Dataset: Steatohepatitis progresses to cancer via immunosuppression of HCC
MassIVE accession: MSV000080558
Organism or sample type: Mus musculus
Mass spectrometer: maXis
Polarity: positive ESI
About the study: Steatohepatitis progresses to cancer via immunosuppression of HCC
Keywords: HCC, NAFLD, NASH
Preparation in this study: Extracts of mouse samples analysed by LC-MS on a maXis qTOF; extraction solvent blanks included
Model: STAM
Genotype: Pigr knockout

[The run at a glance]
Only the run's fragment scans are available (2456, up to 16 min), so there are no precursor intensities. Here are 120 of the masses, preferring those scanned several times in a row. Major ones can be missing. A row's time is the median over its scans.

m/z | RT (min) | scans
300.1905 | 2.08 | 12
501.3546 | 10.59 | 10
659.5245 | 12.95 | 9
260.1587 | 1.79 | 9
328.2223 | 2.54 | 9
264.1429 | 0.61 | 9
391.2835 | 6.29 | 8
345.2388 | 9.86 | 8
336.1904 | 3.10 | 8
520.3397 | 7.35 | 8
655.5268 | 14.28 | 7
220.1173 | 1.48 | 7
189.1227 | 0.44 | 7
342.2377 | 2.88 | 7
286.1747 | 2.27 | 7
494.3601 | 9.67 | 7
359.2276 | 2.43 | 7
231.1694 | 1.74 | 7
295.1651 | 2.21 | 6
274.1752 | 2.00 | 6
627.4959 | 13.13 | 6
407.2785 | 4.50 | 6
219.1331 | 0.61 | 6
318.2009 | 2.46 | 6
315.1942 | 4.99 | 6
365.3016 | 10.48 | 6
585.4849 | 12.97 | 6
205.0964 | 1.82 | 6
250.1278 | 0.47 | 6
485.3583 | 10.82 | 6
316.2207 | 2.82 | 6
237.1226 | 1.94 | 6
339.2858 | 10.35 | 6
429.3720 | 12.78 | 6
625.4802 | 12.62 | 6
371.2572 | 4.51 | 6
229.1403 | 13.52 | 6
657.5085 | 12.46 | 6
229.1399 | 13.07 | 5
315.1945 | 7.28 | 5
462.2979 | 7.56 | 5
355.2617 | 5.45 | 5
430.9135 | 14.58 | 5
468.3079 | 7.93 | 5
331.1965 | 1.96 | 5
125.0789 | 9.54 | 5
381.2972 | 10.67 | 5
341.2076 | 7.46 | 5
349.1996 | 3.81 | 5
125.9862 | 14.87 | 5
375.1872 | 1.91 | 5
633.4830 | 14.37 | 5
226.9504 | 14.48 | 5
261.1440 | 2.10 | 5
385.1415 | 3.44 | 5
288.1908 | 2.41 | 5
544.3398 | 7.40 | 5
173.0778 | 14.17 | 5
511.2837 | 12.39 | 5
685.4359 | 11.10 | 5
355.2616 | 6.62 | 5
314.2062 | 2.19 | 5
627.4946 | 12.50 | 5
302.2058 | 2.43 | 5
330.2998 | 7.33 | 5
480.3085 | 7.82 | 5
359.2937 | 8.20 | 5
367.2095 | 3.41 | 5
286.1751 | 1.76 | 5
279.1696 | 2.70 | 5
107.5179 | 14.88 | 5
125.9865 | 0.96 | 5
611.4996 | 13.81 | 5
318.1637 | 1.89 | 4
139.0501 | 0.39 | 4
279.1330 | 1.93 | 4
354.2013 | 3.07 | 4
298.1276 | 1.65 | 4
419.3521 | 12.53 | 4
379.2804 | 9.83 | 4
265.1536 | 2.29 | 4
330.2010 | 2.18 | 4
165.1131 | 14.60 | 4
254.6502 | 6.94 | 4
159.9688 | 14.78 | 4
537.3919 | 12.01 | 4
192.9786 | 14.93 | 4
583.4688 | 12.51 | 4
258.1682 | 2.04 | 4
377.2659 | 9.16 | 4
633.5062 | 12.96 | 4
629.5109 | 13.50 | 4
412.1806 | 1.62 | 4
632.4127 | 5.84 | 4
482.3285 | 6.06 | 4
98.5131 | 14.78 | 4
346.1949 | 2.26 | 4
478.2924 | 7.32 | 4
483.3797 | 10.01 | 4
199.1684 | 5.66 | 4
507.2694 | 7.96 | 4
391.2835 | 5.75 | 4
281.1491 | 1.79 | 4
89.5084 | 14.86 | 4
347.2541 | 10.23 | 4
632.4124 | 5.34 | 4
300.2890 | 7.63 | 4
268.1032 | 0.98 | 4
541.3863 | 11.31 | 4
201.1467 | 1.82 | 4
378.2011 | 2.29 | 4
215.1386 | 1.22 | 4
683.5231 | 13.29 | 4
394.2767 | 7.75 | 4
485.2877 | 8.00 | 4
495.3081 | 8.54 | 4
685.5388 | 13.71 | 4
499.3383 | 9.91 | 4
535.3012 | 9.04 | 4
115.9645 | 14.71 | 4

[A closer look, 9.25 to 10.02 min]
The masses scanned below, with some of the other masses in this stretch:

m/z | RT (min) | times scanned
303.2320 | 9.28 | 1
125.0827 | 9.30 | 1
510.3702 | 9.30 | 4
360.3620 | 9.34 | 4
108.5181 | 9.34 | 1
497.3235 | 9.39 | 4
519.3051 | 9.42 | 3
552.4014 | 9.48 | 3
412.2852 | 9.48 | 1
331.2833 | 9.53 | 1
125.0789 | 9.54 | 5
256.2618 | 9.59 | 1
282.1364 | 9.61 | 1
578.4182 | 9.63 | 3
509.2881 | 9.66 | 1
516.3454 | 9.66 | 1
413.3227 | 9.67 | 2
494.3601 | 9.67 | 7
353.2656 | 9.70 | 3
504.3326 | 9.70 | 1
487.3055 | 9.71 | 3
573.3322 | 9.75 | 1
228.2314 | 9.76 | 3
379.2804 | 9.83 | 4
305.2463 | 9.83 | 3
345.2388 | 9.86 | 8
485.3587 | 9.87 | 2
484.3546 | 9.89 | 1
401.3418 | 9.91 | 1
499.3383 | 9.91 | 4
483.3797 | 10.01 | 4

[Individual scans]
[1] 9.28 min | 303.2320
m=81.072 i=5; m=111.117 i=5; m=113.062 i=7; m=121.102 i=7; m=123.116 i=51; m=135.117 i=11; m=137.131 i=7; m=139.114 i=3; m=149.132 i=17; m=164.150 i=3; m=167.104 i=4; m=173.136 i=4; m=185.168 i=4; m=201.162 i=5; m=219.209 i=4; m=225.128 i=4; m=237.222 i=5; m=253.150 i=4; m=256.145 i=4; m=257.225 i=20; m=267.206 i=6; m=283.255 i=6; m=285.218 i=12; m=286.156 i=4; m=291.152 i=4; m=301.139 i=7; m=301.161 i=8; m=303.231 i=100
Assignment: Composition C20H31O2+; not identified further. Estimated probability 1.00.
Chance of each structure for C20H30O2 [M+H]+: C=CC1(C)C=C2CCC3C(C)(C(=O)O)CCCC3(C)C2CC1 (0.14); (5xi,9xi,13alpha)-Pimara-7,15-dien-18-oic acid, C=CC1(C)CCC2C(=CCC3C(C)(C(=O)O)CCCC23C)C1 (0.05); not listed (0.81)
Fragment ions: 111.117 C8H15+; 121.102 C9H13+; 123.116 C9H15+; 135.117 C10H15+; 137.131 C10H17+; 149.132 C11H17+; 201.162 C15H21+; 219.209 C16H27+ (loss of C4H4O2); 237.222 C16H29O+ (loss of C4H2O); 257.225 C19H29+ (loss of CH2O2); 303.231 precursor

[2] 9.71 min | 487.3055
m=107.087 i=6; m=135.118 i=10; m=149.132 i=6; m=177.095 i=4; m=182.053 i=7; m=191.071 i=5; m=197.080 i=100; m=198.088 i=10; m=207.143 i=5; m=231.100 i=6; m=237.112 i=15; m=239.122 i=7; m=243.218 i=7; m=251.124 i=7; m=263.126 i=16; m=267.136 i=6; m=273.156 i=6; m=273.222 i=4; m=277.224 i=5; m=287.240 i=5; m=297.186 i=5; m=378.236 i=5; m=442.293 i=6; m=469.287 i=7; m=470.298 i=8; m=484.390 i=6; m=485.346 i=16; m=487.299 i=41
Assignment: Best ion formula, uncertain: C29H43O6+. Estimated probability 0.82.
Fragment ions: 135.118 C10H15+; 149.132 C11H17+; 197.080 C10H13O4+; 231.100 C14H15O3+; 237.112 C13H17O4+; 263.126 C15H19O4+; 267.136 C18H19O2+; 273.222 C19H29O+; 297.186 C20H25O2+; 487.299 precursor

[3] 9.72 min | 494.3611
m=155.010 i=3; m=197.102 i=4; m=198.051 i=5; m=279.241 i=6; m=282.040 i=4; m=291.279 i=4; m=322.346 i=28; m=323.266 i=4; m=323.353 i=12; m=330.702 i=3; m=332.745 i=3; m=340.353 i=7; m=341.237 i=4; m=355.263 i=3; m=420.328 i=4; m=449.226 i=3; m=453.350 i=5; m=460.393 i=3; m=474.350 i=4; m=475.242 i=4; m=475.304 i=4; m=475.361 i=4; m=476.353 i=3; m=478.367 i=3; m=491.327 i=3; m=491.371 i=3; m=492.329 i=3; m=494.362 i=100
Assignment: Best ion formula, uncertain: C25H53NO6P+.

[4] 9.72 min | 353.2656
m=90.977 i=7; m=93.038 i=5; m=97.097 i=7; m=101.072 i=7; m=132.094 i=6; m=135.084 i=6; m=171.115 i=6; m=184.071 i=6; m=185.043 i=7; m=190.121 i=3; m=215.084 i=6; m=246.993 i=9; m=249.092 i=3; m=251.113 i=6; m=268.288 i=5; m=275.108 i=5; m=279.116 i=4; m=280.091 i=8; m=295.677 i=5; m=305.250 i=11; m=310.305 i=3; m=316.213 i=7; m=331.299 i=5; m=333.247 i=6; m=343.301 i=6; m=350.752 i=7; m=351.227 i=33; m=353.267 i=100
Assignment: Best ion formula, uncertain: C19H38NaO4+. Another ion of the same compound would help confirm this.

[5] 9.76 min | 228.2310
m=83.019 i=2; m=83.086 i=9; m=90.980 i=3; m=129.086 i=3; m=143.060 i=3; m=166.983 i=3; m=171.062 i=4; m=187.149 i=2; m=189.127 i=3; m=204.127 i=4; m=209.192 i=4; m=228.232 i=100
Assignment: Best ion formula, uncertain: C14H30NO+.

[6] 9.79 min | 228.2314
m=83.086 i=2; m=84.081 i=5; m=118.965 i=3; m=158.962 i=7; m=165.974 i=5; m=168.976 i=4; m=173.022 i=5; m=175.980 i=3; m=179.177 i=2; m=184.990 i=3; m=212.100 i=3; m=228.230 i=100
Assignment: Best ion formula, uncertain: C14H30NO+. This scan alone may not settle the call.

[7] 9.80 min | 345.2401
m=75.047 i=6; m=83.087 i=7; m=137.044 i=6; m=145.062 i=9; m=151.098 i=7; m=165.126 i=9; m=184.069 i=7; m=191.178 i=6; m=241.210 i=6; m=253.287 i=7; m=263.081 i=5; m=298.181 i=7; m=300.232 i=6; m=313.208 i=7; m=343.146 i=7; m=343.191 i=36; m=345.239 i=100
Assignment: Composition C20H34NaO3+; not identified further. Another ion of the same compound would help confirm this.

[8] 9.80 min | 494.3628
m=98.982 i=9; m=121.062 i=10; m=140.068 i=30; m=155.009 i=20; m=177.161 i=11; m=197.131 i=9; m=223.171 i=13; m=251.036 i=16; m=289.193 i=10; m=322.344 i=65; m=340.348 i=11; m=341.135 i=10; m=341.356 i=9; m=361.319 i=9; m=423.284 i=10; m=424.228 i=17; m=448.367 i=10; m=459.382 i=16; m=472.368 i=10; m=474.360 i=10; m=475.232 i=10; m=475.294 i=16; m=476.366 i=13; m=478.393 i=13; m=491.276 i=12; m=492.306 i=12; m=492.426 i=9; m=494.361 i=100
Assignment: Best ion formula, uncertain: C25H53NO6P+. This scan alone may not settle the call.

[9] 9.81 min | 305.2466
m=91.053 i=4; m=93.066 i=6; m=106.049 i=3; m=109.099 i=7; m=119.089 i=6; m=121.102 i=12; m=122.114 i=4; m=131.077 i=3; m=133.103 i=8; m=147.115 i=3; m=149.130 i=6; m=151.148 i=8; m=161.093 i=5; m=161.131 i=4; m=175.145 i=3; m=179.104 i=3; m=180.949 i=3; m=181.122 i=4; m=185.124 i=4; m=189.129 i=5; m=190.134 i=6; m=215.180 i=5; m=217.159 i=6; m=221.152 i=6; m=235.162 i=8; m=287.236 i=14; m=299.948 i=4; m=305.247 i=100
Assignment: Composition C20H33O2+; not identified further.

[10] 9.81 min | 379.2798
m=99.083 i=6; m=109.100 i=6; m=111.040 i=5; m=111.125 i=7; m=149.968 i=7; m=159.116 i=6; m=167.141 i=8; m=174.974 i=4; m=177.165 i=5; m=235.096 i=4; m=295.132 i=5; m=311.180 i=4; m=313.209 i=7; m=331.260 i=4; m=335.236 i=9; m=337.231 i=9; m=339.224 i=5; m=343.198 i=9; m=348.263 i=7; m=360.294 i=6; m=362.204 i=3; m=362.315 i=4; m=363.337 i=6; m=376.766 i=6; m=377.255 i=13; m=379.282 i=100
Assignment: Composition C21H40NaO4+; not identified further. Another ion of the same compound would help confirm this.

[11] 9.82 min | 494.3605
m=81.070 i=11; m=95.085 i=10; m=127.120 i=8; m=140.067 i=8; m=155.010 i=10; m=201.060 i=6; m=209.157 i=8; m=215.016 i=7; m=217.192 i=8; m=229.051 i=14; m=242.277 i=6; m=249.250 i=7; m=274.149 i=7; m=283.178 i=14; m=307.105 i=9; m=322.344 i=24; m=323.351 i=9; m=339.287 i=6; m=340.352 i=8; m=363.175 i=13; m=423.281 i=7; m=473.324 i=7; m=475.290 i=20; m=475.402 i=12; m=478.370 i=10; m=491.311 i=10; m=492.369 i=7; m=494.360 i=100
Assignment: Composition C25H53NO6P+; not identified further. This scan alone may not settle the call.

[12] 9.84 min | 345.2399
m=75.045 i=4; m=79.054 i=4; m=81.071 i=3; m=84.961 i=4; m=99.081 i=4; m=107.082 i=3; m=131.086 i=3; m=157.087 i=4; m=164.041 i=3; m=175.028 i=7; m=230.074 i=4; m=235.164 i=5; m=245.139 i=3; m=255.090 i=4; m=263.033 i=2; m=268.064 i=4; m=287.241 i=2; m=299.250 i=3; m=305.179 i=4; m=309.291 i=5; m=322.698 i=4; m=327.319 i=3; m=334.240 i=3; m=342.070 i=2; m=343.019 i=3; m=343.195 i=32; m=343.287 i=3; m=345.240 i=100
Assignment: Best ion formula, uncertain: C20H34NaO3+. Another ion of the same compound would help confirm this.

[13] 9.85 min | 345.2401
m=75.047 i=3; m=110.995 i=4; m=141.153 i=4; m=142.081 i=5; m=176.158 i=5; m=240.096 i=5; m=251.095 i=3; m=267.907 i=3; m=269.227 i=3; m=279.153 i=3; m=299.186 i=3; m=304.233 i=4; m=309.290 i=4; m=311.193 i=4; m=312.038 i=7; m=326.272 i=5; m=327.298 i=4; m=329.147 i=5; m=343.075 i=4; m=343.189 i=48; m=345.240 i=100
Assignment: Best ion formula, uncertain: C20H34NaO3+. Another ion of the same compound would help confirm this.

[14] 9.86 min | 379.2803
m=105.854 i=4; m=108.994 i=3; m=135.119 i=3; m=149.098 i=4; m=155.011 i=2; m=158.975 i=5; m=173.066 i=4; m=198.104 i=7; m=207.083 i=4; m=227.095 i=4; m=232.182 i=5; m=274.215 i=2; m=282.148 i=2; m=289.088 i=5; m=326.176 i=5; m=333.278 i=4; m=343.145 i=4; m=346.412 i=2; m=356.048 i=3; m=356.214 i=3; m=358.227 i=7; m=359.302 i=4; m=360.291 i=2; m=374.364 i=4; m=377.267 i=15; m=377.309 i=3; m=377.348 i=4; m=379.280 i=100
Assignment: Composition C21H40NaO4+; not identified further. Another ion of the same compound would help confirm this.

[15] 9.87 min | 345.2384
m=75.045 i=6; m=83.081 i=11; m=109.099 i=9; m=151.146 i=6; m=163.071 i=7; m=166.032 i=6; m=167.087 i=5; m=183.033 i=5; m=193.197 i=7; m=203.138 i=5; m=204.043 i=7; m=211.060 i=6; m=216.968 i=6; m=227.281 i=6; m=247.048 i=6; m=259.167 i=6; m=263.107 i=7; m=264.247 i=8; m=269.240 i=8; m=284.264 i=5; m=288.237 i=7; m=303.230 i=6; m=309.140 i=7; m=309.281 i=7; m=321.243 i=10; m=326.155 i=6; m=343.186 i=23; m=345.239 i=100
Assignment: Composition C20H34NaO3+; not identified further. Another ion of the same compound would help confirm this.

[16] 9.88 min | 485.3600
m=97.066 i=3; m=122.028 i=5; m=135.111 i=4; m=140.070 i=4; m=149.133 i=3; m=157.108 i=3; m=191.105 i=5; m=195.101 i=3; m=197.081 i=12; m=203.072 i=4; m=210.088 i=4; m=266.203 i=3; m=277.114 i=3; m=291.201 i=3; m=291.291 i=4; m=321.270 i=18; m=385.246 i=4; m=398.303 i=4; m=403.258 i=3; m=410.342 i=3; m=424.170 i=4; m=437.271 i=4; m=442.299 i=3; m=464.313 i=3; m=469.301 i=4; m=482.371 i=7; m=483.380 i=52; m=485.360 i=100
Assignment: Low-mass fragments fit 149.133 C11H17+, 135.111 C5H15N2O2+.

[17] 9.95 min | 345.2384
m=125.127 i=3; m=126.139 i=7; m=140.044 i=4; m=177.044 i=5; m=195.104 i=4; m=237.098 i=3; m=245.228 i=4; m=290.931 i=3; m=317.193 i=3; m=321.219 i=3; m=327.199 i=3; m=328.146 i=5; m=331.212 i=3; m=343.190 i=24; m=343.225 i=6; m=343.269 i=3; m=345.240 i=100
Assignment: Best ion formula, uncertain: C20H34NaO3+. Another ion of the same compound would help confirm this.

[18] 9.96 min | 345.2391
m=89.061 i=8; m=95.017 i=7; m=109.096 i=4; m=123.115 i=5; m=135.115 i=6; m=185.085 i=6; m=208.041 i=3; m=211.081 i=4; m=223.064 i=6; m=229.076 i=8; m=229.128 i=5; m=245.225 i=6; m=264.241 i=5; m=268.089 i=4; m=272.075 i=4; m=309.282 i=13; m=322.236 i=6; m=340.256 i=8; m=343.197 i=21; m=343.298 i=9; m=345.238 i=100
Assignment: Composition C20H34NaO3+; not identified further. Another ion of the same compound would help confirm this.

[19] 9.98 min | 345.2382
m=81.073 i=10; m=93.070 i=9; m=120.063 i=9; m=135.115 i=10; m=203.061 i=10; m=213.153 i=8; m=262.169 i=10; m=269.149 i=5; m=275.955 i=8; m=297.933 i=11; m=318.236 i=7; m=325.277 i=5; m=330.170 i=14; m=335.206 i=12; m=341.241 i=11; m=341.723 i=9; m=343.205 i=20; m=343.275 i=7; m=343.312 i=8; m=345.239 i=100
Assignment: Composition C20H34NaO3+; not identified further. Another ion of the same compound would help confirm this.

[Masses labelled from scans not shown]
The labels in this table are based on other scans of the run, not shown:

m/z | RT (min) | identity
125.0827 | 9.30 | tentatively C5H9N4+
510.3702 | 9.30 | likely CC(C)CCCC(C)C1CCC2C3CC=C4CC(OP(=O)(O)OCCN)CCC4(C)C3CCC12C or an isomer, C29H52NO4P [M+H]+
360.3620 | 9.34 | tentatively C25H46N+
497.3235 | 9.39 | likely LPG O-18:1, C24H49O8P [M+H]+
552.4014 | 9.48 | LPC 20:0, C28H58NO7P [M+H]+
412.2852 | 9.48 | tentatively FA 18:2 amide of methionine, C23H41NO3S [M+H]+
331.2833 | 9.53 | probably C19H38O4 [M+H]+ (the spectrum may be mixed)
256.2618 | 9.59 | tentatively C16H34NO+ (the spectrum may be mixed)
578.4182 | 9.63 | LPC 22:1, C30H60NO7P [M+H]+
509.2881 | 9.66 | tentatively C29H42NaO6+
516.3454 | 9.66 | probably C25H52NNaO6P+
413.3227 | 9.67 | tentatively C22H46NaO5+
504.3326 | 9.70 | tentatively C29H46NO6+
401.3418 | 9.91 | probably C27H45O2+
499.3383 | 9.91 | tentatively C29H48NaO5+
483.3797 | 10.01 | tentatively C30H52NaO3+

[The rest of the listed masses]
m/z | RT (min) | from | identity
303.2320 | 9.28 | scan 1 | C20H31O2+
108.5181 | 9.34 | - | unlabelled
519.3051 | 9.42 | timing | probably [M+Na]+ of the molecule that gives 497.3235 (likely LPG O-18:1)
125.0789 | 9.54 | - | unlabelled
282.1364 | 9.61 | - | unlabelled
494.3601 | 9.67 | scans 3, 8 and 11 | tentatively C25H53NO6P+
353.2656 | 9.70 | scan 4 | tentatively C19H38NaO4+
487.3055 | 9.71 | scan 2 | tentatively C29H43O6+
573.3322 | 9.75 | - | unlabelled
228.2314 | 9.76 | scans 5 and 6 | tentatively C14H30NO+
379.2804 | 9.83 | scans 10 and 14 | probably C21H40NaO4+
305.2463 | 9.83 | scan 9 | probably C20H33O2+
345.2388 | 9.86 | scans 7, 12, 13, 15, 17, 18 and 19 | probably C20H34NaO3+
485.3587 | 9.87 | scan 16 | unlabelled
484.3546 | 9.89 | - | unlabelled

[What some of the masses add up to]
- At 9.39 min, 2 masses probably come from one molecule, likely LPG O-18:1 (C24H49O8P): 497.3235 [M+H]+ and 519.3051 [M+Na]+.